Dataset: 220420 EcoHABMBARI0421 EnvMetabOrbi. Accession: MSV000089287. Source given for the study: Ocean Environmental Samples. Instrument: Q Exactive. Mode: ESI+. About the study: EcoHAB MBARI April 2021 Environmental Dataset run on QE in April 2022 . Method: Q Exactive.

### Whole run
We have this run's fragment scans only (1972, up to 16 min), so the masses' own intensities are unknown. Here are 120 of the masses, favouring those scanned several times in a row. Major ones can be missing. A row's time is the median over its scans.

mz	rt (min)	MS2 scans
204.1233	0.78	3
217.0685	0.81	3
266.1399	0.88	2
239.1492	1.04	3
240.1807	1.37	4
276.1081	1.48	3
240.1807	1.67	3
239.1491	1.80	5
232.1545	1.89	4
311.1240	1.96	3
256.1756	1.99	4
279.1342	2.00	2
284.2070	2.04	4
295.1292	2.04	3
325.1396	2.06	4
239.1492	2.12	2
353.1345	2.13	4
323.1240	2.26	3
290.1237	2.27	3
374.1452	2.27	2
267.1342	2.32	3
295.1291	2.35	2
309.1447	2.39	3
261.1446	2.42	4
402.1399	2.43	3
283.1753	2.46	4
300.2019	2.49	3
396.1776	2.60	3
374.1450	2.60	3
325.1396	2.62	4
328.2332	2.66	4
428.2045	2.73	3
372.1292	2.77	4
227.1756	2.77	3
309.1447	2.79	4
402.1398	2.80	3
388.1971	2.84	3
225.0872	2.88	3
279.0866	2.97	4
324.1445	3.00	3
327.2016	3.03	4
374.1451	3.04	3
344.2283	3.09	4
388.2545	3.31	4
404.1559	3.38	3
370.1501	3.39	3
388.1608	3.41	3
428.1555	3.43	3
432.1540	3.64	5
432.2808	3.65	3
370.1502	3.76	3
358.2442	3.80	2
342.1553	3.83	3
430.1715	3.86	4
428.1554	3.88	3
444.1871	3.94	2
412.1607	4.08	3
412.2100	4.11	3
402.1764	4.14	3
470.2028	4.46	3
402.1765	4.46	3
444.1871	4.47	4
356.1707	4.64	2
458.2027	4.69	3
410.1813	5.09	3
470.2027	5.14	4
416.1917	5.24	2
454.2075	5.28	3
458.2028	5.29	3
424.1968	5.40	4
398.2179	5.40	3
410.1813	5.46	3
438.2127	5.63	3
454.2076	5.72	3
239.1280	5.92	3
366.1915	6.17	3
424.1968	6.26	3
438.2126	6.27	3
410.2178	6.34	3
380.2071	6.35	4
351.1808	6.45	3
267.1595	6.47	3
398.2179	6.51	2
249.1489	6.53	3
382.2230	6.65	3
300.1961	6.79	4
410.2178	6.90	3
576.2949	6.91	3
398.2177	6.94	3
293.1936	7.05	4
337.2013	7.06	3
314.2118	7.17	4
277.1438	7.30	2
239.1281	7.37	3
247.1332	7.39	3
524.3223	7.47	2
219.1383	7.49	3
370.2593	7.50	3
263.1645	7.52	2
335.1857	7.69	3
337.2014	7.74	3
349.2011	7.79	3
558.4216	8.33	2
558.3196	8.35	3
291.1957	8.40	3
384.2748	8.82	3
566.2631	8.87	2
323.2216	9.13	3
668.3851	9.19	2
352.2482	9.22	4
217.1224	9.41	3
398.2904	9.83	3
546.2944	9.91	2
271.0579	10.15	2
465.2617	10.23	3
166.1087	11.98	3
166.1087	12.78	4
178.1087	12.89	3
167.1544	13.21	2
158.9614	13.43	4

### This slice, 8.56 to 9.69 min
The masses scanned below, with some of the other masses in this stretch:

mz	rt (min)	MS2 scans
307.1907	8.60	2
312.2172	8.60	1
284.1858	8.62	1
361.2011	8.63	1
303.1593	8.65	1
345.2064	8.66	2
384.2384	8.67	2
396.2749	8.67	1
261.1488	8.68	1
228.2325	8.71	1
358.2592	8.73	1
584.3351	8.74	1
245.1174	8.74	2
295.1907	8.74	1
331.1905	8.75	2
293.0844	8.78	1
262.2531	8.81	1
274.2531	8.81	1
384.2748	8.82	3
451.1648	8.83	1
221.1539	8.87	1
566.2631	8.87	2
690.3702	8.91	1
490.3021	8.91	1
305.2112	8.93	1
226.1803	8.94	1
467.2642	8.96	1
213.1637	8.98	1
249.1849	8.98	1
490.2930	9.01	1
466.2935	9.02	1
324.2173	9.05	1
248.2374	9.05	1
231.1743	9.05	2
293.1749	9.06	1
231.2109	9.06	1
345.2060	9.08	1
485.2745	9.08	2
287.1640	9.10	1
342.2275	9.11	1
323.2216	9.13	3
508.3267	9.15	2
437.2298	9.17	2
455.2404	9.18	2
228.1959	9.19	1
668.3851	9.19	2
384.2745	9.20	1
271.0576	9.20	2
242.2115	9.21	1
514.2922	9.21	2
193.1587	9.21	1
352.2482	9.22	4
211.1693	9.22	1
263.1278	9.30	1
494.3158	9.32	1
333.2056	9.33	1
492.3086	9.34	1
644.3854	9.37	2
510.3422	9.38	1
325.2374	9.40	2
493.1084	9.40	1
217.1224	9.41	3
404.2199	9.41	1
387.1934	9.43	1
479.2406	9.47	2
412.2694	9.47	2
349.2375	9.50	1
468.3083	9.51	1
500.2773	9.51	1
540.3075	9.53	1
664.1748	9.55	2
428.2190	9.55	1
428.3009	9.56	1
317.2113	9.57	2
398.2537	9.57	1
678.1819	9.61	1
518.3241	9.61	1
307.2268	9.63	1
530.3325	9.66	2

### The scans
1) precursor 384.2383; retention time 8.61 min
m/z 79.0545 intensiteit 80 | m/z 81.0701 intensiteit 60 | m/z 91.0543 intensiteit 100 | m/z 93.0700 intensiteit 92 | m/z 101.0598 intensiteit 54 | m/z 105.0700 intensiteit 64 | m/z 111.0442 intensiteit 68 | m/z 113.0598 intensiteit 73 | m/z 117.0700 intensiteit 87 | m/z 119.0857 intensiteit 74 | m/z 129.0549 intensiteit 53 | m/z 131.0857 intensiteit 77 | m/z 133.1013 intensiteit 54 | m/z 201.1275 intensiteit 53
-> Ion C20H34NO6+, likely [M+NH4]+ of C20H30O6; structure open.
Peak assignments:
m/z 79.0545 C6H7+
m/z 81.0701 C6H9+
m/z 91.0543 C7H7+
m/z 93.0700 C7H9+
m/z 101.0598 C5H9O2+
m/z 105.0700 C8H9+
m/z 111.0442 C6H7O2+
m/z 113.0598 C6H9O2+
m/z 117.0700 C9H9+
m/z 119.0857 C9H11+
m/z 129.0549 C6H9O3+
m/z 131.0857 C10H11+
m/z 133.1013 C10H13+
m/z 201.1275 C14H17O+

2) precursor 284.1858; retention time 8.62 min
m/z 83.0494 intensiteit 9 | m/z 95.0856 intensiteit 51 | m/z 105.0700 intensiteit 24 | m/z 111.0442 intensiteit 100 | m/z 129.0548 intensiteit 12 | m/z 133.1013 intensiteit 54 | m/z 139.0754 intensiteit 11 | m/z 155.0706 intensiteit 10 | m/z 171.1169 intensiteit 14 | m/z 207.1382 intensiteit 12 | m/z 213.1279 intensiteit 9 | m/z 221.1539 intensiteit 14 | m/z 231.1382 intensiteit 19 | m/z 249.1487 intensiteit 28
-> Ion formula C15H26NO4+; adduct and structure open.
Peak assignments:
m/z 83.0494 C5H7O+
m/z 95.0856 C7H11+
m/z 105.0700 C8H9+
m/z 111.0442 C6H7O2+
m/z 129.0548 C6H9O3+
m/z 133.1013 C10H13+
m/z 139.0754 C8H11O2+
m/z 155.0706 C8H11O3+
m/z 171.1169 C13H15+
m/z 207.1382 C13H19O2+ (C2H7NO2 lost)
m/z 213.1279 C15H17O+
m/z 221.1539 C14H21O2+ (CH5NO2 lost)
m/z 231.1382 C15H19O2+ (2 H2O + NH3 lost)
m/z 249.1487 C15H21O3+ (H2O + NH3 lost)

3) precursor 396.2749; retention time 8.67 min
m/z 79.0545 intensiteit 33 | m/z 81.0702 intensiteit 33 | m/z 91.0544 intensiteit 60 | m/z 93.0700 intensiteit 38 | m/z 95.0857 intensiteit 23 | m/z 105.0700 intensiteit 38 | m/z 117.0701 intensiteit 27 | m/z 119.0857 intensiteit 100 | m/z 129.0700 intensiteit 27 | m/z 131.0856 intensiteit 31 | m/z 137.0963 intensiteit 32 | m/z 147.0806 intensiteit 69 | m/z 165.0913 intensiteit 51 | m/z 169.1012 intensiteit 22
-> Ion formula C22H38NO5+; adduct and structure open.
Peak assignments:
m/z 79.0545 C6H7+
m/z 81.0702 C6H9+
m/z 91.0544 C7H7+
m/z 93.0700 C7H9+
m/z 95.0857 C7H11+
m/z 105.0700 C8H9+
m/z 117.0701 C9H9+
m/z 119.0857 C9H11+
m/z 129.0700 C10H9+
m/z 131.0856 C10H11+
m/z 137.0963 C9H13O+
m/z 147.0806 C10H11O+
m/z 165.0913 C10H13O2+
m/z 169.1012 C13H13+

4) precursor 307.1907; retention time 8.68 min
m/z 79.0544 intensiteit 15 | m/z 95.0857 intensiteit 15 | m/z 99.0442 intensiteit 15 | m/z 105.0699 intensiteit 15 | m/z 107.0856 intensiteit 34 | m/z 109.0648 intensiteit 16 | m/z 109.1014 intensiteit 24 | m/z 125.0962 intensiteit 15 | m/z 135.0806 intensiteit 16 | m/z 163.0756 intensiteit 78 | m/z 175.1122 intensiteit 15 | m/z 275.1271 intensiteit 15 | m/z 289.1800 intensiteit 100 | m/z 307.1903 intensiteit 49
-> A weak lead: FA 18:5;O2, C18H26O4, [M+H]+.
Peak assignments:
m/z 79.0544 C6H7+
m/z 95.0857 C7H11+
m/z 99.0442 C5H7O2+
m/z 105.0699 C8H9+
m/z 107.0856 C8H11+
m/z 109.0648 C7H9O+
m/z 109.1014 C8H13+
m/z 125.0962 C8H13O+
m/z 135.0806 C9H11O+
m/z 163.0756 C10H11O2+
m/z 175.1122 C12H15O+
m/z 289.1800 C18H25O3+ (H2O lost)
m/z 307.1903 precursor

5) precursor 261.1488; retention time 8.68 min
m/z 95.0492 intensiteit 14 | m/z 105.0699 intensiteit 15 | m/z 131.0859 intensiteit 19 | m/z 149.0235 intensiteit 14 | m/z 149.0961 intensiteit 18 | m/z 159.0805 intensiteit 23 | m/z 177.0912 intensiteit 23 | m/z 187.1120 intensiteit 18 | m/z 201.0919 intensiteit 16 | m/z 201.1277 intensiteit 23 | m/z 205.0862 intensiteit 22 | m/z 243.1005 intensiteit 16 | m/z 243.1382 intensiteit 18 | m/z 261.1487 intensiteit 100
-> Ion formula C16H21O3+; adduct and structure open.
Peak assignments:
m/z 95.0492 C6H7O+
m/z 105.0699 C8H9+
m/z 131.0859 C10H11+
m/z 149.0235 C8H5O3+
m/z 149.0961 C10H13O+
m/z 159.0805 C11H11O+
m/z 177.0912 C11H13O2+ (C5H8O lost)
m/z 187.1120 C13H15O+ (C3H6O2 lost)
m/z 201.0919 C13H13O2+ (C3H8O lost)
m/z 201.1277 C14H17O+ (C2H4O2 lost)
m/z 205.0862 C12H13O3+ (C4H8 lost)
m/z 243.1382 C16H19O2+ (H2O lost)
m/z 261.1487 precursor

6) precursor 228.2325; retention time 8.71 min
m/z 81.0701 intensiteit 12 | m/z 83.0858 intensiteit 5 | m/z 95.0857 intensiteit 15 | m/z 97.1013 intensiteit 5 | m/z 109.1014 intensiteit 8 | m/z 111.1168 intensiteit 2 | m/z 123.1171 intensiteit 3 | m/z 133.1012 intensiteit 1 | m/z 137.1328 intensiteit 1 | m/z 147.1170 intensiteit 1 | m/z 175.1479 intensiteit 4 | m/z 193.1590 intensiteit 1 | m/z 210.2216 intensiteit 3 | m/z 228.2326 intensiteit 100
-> Ion C14H30NO+, likely [M+H]+ of C14H29NO; structure open.
Peak assignments:
m/z 81.0701 C6H9+
m/z 83.0858 C6H11+
m/z 95.0857 C7H11+
m/z 97.1013 C7H13+
m/z 109.1014 C8H13+
m/z 111.1168 C8H15+
m/z 123.1171 C9H15+
m/z 210.2216 C14H28N+ (H2O lost)
m/z 228.2326 precursor

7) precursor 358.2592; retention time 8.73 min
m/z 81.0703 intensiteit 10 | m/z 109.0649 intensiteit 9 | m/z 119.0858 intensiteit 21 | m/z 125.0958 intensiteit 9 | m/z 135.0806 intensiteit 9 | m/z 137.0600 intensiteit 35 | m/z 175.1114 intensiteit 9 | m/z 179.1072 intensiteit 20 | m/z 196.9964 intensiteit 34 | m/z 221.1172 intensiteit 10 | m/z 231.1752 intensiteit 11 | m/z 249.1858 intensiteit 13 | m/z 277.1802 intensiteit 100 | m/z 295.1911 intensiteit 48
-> Ion C19H36NO5+, likely [M+NH4]+ of C19H32O5; structure open.
Peak assignments:
m/z 81.0703 C6H9+
m/z 109.0649 C7H9O+
m/z 119.0858 C9H11+
m/z 125.0958 C8H13O+
m/z 135.0806 C9H11O+
m/z 137.0600 C8H9O2+
m/z 175.1114 C12H15O+
m/z 179.1072 C11H15O2+
m/z 231.1752 C16H23O+
m/z 249.1858 C16H25O2+
m/z 277.1802 C17H25O3+
m/z 295.1911 C17H27O4+

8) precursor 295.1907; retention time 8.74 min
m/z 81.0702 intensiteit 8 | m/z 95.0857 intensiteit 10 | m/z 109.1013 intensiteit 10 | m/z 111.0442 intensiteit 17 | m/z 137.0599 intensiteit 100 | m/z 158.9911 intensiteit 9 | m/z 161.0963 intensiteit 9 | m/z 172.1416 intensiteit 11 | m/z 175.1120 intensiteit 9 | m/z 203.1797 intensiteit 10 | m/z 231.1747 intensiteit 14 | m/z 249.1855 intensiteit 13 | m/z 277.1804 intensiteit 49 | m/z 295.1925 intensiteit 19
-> Ion formula C17H27O4+; adduct and structure open.
Peak assignments:
m/z 81.0702 C6H9+
m/z 95.0857 C7H11+
m/z 109.1013 C8H13+
m/z 111.0442 C6H7O2+
m/z 137.0599 C8H9O2+
m/z 161.0963 C11H13O+
m/z 175.1120 C12H15O+
m/z 203.1797 C15H23+ (C2H4O4 lost)
m/z 231.1747 C16H23O+ (CH2O2 + H2O lost)
m/z 249.1855 C16H25O2+ (CH2O2 lost)
m/z 277.1804 C17H25O3+ (H2O lost)
m/z 295.1925 precursor

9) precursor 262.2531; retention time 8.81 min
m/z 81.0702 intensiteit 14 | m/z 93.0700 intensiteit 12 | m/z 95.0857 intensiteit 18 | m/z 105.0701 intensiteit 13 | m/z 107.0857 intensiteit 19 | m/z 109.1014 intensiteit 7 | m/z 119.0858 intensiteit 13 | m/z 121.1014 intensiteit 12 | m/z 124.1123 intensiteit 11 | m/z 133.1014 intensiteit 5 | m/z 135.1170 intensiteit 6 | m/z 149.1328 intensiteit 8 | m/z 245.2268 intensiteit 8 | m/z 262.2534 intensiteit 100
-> Ion formula C18H32N+; adduct and structure open.
Peak assignments:
m/z 81.0702 C6H9+
m/z 93.0700 C7H9+
m/z 95.0857 C7H11+
m/z 105.0701 C8H9+
m/z 107.0857 C8H11+
m/z 109.1014 C8H13+
m/z 119.0858 C9H11+
m/z 121.1014 C9H13+
m/z 124.1123 C8H14N+
m/z 133.1014 C10H13+
m/z 135.1170 C10H15+
m/z 149.1328 C11H17+
m/z 245.2268 C18H29+ (NH3 lost)
m/z 262.2534 precursor

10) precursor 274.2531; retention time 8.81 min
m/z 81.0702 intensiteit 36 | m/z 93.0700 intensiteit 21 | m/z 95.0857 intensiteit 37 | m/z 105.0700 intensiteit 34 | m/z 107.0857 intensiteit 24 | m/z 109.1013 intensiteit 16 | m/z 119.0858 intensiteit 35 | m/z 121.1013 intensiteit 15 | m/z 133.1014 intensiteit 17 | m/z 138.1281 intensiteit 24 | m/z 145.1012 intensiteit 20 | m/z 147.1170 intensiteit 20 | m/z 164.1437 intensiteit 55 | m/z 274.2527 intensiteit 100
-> Ion C19H32N+, likely [M+H]+ of C19H31N; structure open.
Peak assignments:
m/z 81.0702 C6H9+
m/z 93.0700 C7H9+
m/z 95.0857 C7H11+
m/z 105.0700 C8H9+
m/z 107.0857 C8H11+
m/z 109.1013 C8H13+
m/z 119.0858 C9H11+
m/z 121.1013 C9H13+
m/z 133.1014 C10H13+
m/z 138.1281 C9H16N+
m/z 145.1012 C11H13+
m/z 147.1170 C11H15+
m/z 164.1437 C11H18N+
m/z 274.2527 precursor

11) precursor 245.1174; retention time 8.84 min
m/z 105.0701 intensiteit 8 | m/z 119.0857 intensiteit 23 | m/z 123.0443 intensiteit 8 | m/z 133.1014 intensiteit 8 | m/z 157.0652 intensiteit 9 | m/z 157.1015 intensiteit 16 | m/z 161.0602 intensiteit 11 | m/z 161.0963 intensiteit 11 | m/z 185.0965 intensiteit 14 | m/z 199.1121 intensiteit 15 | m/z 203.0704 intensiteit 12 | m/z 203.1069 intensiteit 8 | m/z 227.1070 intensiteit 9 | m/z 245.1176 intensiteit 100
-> Ion formula C15H17O3+; adduct and structure open.
Peak assignments:
m/z 105.0701 C8H9+
m/z 119.0857 C9H11+
m/z 123.0443 C7H7O2+
m/z 133.1014 C10H13+
m/z 157.0652 C11H9O+ (C4H8O2 lost)
m/z 157.1015 C12H13+ (C3H4O3 lost)
m/z 161.0602 C10H9O2+ (C5H8O lost)
m/z 161.0963 C11H13O+ (C4H4O2 lost)
m/z 185.0965 C13H13O+ (C2H4O2 lost)
m/z 199.1121 C14H15O+ (CH2O2 lost)
m/z 203.0704 C12H11O3+ (C3H6 lost)
m/z 203.1069 C13H15O2+ (C2H2O lost)
m/z 227.1070 C15H15O2+ (H2O lost)
m/z 245.1176 precursor

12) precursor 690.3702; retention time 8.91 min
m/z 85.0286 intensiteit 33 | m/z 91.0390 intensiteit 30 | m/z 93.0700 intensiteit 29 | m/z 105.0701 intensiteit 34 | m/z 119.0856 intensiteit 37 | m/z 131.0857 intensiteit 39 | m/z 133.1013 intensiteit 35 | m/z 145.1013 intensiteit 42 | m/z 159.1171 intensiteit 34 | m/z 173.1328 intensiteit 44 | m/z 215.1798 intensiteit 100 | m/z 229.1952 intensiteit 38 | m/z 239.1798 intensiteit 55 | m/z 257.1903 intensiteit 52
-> Ion formula probably C33H56NO14+.
Peak assignments:
m/z 85.0286 C4H5O2+
m/z 91.0390 C3H7O3+
m/z 93.0700 C7H9+
m/z 105.0701 C8H9+
m/z 119.0856 C9H11+
m/z 131.0857 C10H11+
m/z 133.1013 C10H13+
m/z 145.1013 C11H13+
m/z 159.1171 C12H15+
m/z 173.1328 C13H17+
m/z 215.1798 C16H23+
m/z 229.1952 C17H25+
m/z 239.1798 C18H23+
m/z 257.1903 C18H25O+

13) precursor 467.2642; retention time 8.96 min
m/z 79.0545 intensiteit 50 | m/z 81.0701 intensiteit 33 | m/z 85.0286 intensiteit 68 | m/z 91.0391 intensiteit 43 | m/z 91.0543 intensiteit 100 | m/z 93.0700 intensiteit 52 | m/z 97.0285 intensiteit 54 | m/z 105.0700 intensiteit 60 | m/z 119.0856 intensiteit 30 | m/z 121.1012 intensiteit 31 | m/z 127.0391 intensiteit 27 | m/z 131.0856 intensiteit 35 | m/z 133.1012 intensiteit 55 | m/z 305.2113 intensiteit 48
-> Ion formula C25H39O8+; adduct and structure open.
Peak assignments:
m/z 79.0545 C6H7+
m/z 81.0701 C6H9+
m/z 85.0286 C4H5O2+
m/z 91.0391 C3H7O3+
m/z 91.0543 C7H7+
m/z 93.0700 C7H9+
m/z 97.0285 C5H5O2+
m/z 105.0700 C8H9+
m/z 119.0856 C9H11+
m/z 121.1012 C9H13+
m/z 127.0391 C6H7O3+
m/z 131.0856 C10H11+
m/z 133.1012 C10H13+
m/z 305.2113 C19H29O3+

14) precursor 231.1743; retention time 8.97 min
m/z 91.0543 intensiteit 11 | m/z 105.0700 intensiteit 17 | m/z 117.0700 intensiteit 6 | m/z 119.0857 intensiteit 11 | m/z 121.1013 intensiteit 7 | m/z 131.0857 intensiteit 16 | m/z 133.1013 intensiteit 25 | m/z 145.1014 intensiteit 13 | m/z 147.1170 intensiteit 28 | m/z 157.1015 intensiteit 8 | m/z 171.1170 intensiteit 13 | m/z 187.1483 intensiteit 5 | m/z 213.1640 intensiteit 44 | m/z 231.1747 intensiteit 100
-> Ion formula C16H23O+; adduct and structure open.
Peak assignments:
m/z 91.0543 C7H7+
m/z 105.0700 C8H9+
m/z 117.0700 C9H9+
m/z 119.0857 C9H11+
m/z 121.1013 C9H13+
m/z 131.0857 C10H11+
m/z 133.1013 C10H13+ (C6H10O lost)
m/z 145.1014 C11H13+ (C5H10O lost)
m/z 147.1170 C11H15+ (C5H8O lost)
m/z 157.1015 C12H13+ (C4H10O lost)
m/z 171.1170 C13H15+ (C3H8O lost)
m/z 187.1483 C14H19+ (C2H4O lost)
m/z 213.1640 C16H21+ (H2O lost)
m/z 231.1747 precursor

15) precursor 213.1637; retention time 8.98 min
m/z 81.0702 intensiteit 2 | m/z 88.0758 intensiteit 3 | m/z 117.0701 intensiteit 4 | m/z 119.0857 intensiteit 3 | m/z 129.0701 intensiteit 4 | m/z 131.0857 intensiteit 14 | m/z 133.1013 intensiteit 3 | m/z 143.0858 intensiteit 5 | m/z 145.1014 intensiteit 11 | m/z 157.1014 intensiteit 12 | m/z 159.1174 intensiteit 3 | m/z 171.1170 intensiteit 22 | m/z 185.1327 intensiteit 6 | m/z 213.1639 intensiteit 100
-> Ion formula C16H21+; adduct and structure open.
Peak assignments:
m/z 81.0702 C6H9+
m/z 117.0701 C9H9+ (C7H12 lost)
m/z 119.0857 C9H11+ (C7H10 lost)
m/z 129.0701 C10H9+ (C6H12 lost)
m/z 131.0857 C10H11+ (C6H10 lost)
m/z 133.1013 C10H13+ (C6H8 lost)
m/z 143.0858 C11H11+ (C5H10 lost)
m/z 145.1014 C11H13+ (C5H8 lost)
m/z 157.1014 C12H13+ (C4H8 lost)
m/z 159.1174 C12H15+ (C4H6 lost)
m/z 171.1170 C13H15+ (C3H6 lost)
m/z 185.1327 C14H17+ (C2H4 lost)
m/z 213.1639 precursor

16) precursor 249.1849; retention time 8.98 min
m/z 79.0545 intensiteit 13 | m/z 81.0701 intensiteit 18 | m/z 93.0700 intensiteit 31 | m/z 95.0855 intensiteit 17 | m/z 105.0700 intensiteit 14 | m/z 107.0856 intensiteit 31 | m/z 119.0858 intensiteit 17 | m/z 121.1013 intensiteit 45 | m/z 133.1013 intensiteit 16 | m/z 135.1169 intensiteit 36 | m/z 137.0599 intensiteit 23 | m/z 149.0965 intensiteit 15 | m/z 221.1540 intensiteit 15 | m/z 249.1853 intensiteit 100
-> Ion formula C16H25O2+; adduct and structure open.
Peak assignments:
m/z 79.0545 C6H7+
m/z 81.0701 C6H9+
m/z 93.0700 C7H9+
m/z 95.0855 C7H11+
m/z 105.0700 C8H9+
m/z 107.0856 C8H11+
m/z 119.0858 C9H11+
m/z 121.1013 C9H13+
m/z 133.1013 C10H13+
m/z 135.1169 C10H15+
m/z 137.0599 C8H9O2+
m/z 149.0965 C10H13O+
m/z 221.1540 C14H21O2+ (C2H4 lost)
m/z 249.1853 precursor

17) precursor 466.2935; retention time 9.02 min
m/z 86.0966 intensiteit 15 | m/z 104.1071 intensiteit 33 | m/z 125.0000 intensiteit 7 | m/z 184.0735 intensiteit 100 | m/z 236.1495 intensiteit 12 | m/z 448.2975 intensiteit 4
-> Level 3: LPC 14:1 | C22H44NO7P | [M+H]+. The chain is known only by its carbons and double bonds.
Peak assignments:
m/z 86.0966 C5H12N+
m/z 104.1071 C5H14NO+
m/z 125.0000 C2H6O4P+
m/z 184.0735 C5H15NO4P+

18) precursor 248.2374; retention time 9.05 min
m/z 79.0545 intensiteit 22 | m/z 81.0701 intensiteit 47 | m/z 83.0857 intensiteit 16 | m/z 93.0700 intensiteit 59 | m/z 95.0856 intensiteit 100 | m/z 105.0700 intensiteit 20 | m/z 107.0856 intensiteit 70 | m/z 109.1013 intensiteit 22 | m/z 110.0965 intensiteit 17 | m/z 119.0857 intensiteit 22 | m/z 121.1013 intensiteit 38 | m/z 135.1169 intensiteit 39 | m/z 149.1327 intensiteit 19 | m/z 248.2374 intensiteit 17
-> Ion formula C17H30N+; adduct and structure open.
Peak assignments:
m/z 79.0545 C6H7+
m/z 81.0701 C6H9+
m/z 83.0857 C6H11+
m/z 93.0700 C7H9+
m/z 95.0856 C7H11+
m/z 105.0700 C8H9+
m/z 107.0856 C8H11+
m/z 109.1013 C8H13+
m/z 110.0965 C7H12N+
m/z 119.0857 C9H11+
m/z 121.1013 C9H13+
m/z 135.1169 C10H15+
m/z 149.1327 C11H17+ (C6H13N lost)
m/z 248.2374 precursor

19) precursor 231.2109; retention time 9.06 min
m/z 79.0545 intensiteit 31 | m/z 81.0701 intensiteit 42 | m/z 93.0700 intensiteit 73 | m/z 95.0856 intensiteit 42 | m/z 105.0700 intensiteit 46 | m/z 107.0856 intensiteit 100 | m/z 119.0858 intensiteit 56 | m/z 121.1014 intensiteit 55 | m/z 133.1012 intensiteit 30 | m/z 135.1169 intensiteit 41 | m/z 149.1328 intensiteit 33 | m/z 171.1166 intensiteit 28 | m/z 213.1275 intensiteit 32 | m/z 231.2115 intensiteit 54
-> Ion formula C17H27+; adduct and structure open.
Peak assignments:
m/z 79.0545 C6H7+
m/z 81.0701 C6H9+
m/z 93.0700 C7H9+
m/z 95.0856 C7H11+
m/z 105.0700 C8H9+
m/z 107.0856 C8H11+
m/z 119.0858 C9H11+
m/z 121.1014 C9H13+
m/z 133.1012 C10H13+ (C7H14 lost)
m/z 135.1169 C10H15+ (C7H12 lost)
m/z 149.1328 C11H17+ (C6H10 lost)
m/z 231.2115 precursor

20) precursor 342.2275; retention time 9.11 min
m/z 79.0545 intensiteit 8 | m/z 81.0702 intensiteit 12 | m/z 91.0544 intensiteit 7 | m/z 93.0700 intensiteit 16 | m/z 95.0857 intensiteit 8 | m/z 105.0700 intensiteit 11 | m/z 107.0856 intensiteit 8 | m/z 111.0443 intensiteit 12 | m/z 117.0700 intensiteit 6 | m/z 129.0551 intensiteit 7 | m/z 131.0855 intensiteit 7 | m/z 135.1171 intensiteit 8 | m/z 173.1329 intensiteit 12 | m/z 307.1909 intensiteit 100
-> Ion C18H32NO5+, likely [M+NH4]+ of C18H28O5; structure open.
Peak assignments:
m/z 79.0545 C6H7+
m/z 81.0702 C6H9+
m/z 91.0544 C7H7+
m/z 93.0700 C7H9+
m/z 95.0857 C7H11+
m/z 105.0700 C8H9+
m/z 107.0856 C8H11+
m/z 111.0443 C6H7O2+
m/z 117.0700 C9H9+
m/z 129.0551 C6H9O3+
m/z 131.0855 C10H11+
m/z 135.1171 C10H15+
m/z 173.1329 C13H17+
m/z 307.1909 C18H27O4+ (H2O + NH3 lost)

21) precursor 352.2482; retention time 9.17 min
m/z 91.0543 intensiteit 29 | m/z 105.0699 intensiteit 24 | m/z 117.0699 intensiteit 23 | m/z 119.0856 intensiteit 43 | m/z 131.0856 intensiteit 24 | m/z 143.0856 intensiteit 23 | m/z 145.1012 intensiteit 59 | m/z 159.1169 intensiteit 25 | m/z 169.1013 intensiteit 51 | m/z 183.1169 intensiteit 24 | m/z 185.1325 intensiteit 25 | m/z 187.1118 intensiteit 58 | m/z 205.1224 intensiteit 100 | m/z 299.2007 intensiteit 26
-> Ion C20H34NO4+, likely [M+NH4]+ of C20H30O4; structure open.
Peak assignments:
m/z 91.0543 C7H7+
m/z 105.0699 C8H9+
m/z 117.0699 C9H9+
m/z 119.0856 C9H11+
m/z 131.0856 C10H11+
m/z 143.0856 C11H11+
m/z 145.1012 C11H13+
m/z 159.1169 C12H15+
m/z 169.1013 C13H13+
m/z 183.1169 C14H15+
m/z 185.1325 C14H17+
m/z 187.1118 C13H15O+
m/z 205.1224 C13H17O2+
m/z 299.2007 C20H27O2+ (2 H2O + NH3 lost)

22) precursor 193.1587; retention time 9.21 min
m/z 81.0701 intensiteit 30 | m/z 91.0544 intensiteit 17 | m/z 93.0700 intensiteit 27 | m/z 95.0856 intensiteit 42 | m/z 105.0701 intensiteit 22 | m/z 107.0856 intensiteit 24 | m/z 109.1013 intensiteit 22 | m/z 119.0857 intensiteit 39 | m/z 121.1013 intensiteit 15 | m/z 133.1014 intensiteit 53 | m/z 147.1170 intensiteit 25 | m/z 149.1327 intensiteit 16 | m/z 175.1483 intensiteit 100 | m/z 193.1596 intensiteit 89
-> Ion formula C13H21O+; adduct and structure open. Possibly formed in the source.
Peak assignments:
m/z 81.0701 C6H9+
m/z 91.0544 C7H7+
m/z 93.0700 C7H9+
m/z 95.0856 C7H11+ (C6H10O lost)
m/z 105.0701 C8H9+ (C5H12O lost)
m/z 107.0856 C8H11+ (C5H10O lost)
m/z 109.1013 C8H13+ (C5H8O lost)
m/z 119.0857 C9H11+ (C4H10O lost)
m/z 121.1013 C9H13+ (C4H8O lost)
m/z 133.1014 C10H13+ (C3H8O lost)
m/z 147.1170 C11H15+ (C2H6O lost)
m/z 149.1327 C11H17+ (C2H4O lost)
m/z 175.1483 C13H19+ (H2O lost)
m/z 193.1596 precursor

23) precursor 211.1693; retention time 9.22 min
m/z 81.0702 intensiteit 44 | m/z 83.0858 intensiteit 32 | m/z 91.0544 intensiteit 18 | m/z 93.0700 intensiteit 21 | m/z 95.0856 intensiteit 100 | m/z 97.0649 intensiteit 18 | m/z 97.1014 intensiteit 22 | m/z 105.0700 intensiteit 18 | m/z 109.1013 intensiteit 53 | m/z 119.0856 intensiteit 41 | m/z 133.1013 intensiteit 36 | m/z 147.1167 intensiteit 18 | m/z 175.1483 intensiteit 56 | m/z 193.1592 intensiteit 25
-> Probably FA 13:1;O, C13H24O3, as [M+H-H2O]+.
Peak assignments:
m/z 81.0702 C6H9+
m/z 83.0858 C6H11+
m/z 91.0544 C7H7+
m/z 93.0700 C7H9+
m/z 95.0856 C7H11+
m/z 97.0649 C6H9O+
m/z 97.1014 C7H13+
m/z 105.0700 C8H9+
m/z 109.1013 C8H13+
m/z 133.1013 C10H13+
m/z 147.1167 C11H15+
m/z 175.1483 C13H19+ (2 H2O lost)
m/z 193.1592 C13H21O+ (H2O lost)

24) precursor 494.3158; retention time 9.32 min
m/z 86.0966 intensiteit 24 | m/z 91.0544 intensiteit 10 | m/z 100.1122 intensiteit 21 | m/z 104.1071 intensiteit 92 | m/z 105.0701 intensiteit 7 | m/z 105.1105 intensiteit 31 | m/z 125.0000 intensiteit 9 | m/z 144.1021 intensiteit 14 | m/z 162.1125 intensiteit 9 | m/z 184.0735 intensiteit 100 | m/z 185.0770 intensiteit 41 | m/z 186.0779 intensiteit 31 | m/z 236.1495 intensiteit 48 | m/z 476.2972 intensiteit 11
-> Low-mass fragments fit 162.1125 C7H16NO3+, 144.1021 C7H14NO2+, 105.0701 C8H9+, 104.1071 C5H14NO+, 100.1122 C6H14N+, 91.0544 C7H7+, 86.0966 C5H12N+.

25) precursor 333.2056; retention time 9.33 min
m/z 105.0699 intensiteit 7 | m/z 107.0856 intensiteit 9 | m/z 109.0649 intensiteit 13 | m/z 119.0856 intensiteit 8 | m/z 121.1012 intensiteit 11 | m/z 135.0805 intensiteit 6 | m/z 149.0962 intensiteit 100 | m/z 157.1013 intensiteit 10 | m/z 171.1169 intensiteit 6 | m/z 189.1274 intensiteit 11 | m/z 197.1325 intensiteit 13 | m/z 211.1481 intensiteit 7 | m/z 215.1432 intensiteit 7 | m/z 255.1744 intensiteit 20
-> Ion formula C20H29O4+; adduct and structure open.
Peak assignments:
m/z 105.0699 C8H9+
m/z 107.0856 C8H11+
m/z 109.0649 C7H9O+
m/z 119.0856 C9H11+
m/z 121.1012 C9H13+
m/z 135.0805 C9H11O+
m/z 149.0962 C10H13O+
m/z 157.1013 C12H13+
m/z 171.1169 C13H15+
m/z 189.1274 C13H17O+
m/z 197.1325 C15H17+
m/z 211.1481 C16H19+
m/z 215.1432 C15H19O+
m/z 255.1744 C18H23O+ (C2H6O3 lost)

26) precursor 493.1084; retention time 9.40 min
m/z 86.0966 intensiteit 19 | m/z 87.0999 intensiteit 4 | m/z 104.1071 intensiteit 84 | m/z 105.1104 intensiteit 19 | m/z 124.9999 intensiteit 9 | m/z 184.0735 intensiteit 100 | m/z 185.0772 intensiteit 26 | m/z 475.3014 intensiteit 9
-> Low-mass fragments fit 104.1071 C5H14NO+, 86.0966 C5H12N+.

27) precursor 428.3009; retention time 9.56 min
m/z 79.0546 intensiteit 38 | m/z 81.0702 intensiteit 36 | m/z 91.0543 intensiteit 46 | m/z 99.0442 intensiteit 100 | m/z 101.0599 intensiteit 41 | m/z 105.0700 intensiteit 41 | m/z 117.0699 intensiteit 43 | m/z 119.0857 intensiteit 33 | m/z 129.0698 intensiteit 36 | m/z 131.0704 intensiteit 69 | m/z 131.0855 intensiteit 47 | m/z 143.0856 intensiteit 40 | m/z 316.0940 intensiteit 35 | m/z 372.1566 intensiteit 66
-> Ion C23H42NO6+, likely [M+NH4]+ of C23H38O6; structure open.
Peak assignments:
m/z 79.0546 C6H7+
m/z 81.0702 C6H9+
m/z 91.0543 C7H7+
m/z 99.0442 C5H7O2+
m/z 101.0599 C5H9O2+
m/z 105.0700 C8H9+
m/z 117.0699 C9H9+
m/z 119.0857 C9H11+
m/z 129.0698 C10H9+
m/z 131.0704 C6H11O3+
m/z 131.0855 C10H11+
m/z 143.0856 C11H11+

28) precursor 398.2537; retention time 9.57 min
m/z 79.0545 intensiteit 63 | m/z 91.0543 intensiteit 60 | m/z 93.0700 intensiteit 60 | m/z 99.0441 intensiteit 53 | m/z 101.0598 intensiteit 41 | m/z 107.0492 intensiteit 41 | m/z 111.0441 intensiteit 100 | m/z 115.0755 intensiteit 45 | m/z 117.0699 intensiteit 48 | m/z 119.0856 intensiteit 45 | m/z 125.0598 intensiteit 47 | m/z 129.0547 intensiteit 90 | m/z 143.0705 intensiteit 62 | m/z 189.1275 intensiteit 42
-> Ion C21H36NO6+, likely [M+NH4]+ of C21H32O6; structure open.
Peak assignments:
m/z 79.0545 C6H7+
m/z 91.0543 C7H7+
m/z 93.0700 C7H9+
m/z 99.0441 C5H7O2+
m/z 101.0598 C5H9O2+
m/z 107.0492 C7H7O+
m/z 111.0441 C6H7O2+
m/z 115.0755 C6H11O2+
m/z 117.0699 C9H9+
m/z 119.0856 C9H11+
m/z 125.0598 C7H9O2+
m/z 129.0547 C6H9O3+
m/z 143.0705 C7H11O3+
m/z 189.1275 C13H17O+

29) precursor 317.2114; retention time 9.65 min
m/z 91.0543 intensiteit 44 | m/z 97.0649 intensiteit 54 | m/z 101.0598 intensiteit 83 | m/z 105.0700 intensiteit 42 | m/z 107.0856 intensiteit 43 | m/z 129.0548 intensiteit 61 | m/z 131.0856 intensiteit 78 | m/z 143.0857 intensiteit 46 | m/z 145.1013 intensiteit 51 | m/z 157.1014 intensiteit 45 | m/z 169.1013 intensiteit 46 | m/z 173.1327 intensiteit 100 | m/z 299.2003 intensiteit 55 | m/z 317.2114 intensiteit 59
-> Ion formula C20H29O3+; adduct and structure open.
Peak assignments:
m/z 91.0543 C7H7+
m/z 97.0649 C6H9O+
m/z 101.0598 C5H9O2+
m/z 105.0700 C8H9+
m/z 107.0856 C8H11+
m/z 129.0548 C6H9O3+
m/z 131.0856 C10H11+
m/z 143.0857 C11H11+
m/z 145.1013 C11H13+
m/z 157.1014 C12H13+
m/z 169.1013 C13H13+
m/z 173.1327 C13H17+
m/z 299.2003 C20H27O2+ (H2O lost)
m/z 317.2114 precursor

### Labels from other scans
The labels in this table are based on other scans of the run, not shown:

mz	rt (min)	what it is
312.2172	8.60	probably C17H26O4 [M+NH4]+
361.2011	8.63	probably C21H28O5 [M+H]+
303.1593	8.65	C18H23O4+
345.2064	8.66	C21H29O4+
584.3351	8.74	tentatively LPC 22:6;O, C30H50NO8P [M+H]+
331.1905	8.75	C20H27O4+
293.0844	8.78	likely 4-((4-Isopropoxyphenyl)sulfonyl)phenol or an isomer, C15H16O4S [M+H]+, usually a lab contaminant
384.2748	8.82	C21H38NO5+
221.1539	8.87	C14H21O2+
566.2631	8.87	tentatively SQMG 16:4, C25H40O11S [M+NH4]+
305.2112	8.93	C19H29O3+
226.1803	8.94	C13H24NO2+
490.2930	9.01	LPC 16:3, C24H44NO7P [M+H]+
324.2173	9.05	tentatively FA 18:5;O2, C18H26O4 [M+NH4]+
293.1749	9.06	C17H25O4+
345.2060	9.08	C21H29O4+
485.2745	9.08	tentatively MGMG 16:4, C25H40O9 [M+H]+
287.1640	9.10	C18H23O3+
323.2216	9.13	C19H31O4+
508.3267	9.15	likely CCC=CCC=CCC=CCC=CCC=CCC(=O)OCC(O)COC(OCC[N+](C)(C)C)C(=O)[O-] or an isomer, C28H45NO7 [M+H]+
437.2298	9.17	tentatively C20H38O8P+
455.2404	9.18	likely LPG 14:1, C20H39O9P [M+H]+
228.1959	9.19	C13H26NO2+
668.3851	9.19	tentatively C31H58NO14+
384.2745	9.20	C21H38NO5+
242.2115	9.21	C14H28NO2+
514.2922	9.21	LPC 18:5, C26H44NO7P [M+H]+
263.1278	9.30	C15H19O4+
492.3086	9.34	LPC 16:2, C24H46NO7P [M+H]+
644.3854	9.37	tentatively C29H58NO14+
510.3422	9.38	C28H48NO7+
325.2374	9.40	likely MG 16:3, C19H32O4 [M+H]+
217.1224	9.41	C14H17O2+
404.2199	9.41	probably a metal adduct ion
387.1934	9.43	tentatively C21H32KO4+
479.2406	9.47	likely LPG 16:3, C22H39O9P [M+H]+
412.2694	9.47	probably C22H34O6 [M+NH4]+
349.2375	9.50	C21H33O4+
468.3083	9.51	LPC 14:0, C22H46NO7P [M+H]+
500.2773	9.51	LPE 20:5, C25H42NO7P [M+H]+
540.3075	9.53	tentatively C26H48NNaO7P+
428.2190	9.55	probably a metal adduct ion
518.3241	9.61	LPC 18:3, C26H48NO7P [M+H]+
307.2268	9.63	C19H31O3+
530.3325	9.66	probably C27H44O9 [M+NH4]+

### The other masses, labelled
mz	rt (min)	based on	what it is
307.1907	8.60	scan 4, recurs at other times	tentatively FA 18:5;O2, C18H26O4 [M+H]+ (perhaps background, or a peak's tail)
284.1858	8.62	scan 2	C15H26NO4+
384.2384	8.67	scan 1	probably C20H30O6 [M+NH4]+
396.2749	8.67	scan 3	C22H38NO5+
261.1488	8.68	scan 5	C16H21O3+
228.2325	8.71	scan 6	probably C14H29NO [M+H]+
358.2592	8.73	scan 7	probably C19H32O5 [M+NH4]+
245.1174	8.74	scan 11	C15H17O3+
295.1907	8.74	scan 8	C17H27O4+
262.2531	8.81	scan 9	C18H32N+
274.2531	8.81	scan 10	probably C19H31N [M+H]+
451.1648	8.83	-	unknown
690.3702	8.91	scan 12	tentatively C33H56NO14+
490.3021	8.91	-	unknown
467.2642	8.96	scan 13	C25H39O8+
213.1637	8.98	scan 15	C16H21+
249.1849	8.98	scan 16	C16H25O2+
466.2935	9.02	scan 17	LPC 14:1, C22H44NO7P [M+H]+
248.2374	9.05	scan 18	C17H30N+
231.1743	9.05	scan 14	C16H23O+
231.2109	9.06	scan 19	C17H27+
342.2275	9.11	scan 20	probably C18H28O5 [M+NH4]+
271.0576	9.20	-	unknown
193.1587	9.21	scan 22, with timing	probably [M+H-2H2O]+ of the molecule that gives 211.1693 (likely FA 13:1;O)
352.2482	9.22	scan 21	probably C20H30O4 [M+NH4]+
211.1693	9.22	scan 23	likely FA 13:1;O, C13H24O3 [M+H-H2O]+
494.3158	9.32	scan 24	unknown
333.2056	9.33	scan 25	C20H29O4+
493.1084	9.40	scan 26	unknown
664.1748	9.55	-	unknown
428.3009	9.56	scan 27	probably C23H38O6 [M+NH4]+
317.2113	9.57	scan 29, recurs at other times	C20H29O3+ (perhaps background, or a peak's tail)
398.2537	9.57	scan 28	probably C21H32O6 [M+NH4]+
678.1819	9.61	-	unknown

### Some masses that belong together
- At 9.22 min, 2 masses probably come from one molecule, likely FA 13:1;O (C13H24O3): 211.1693 [M+H-H2O]+ and 193.1587 [M+H-2H2O]+.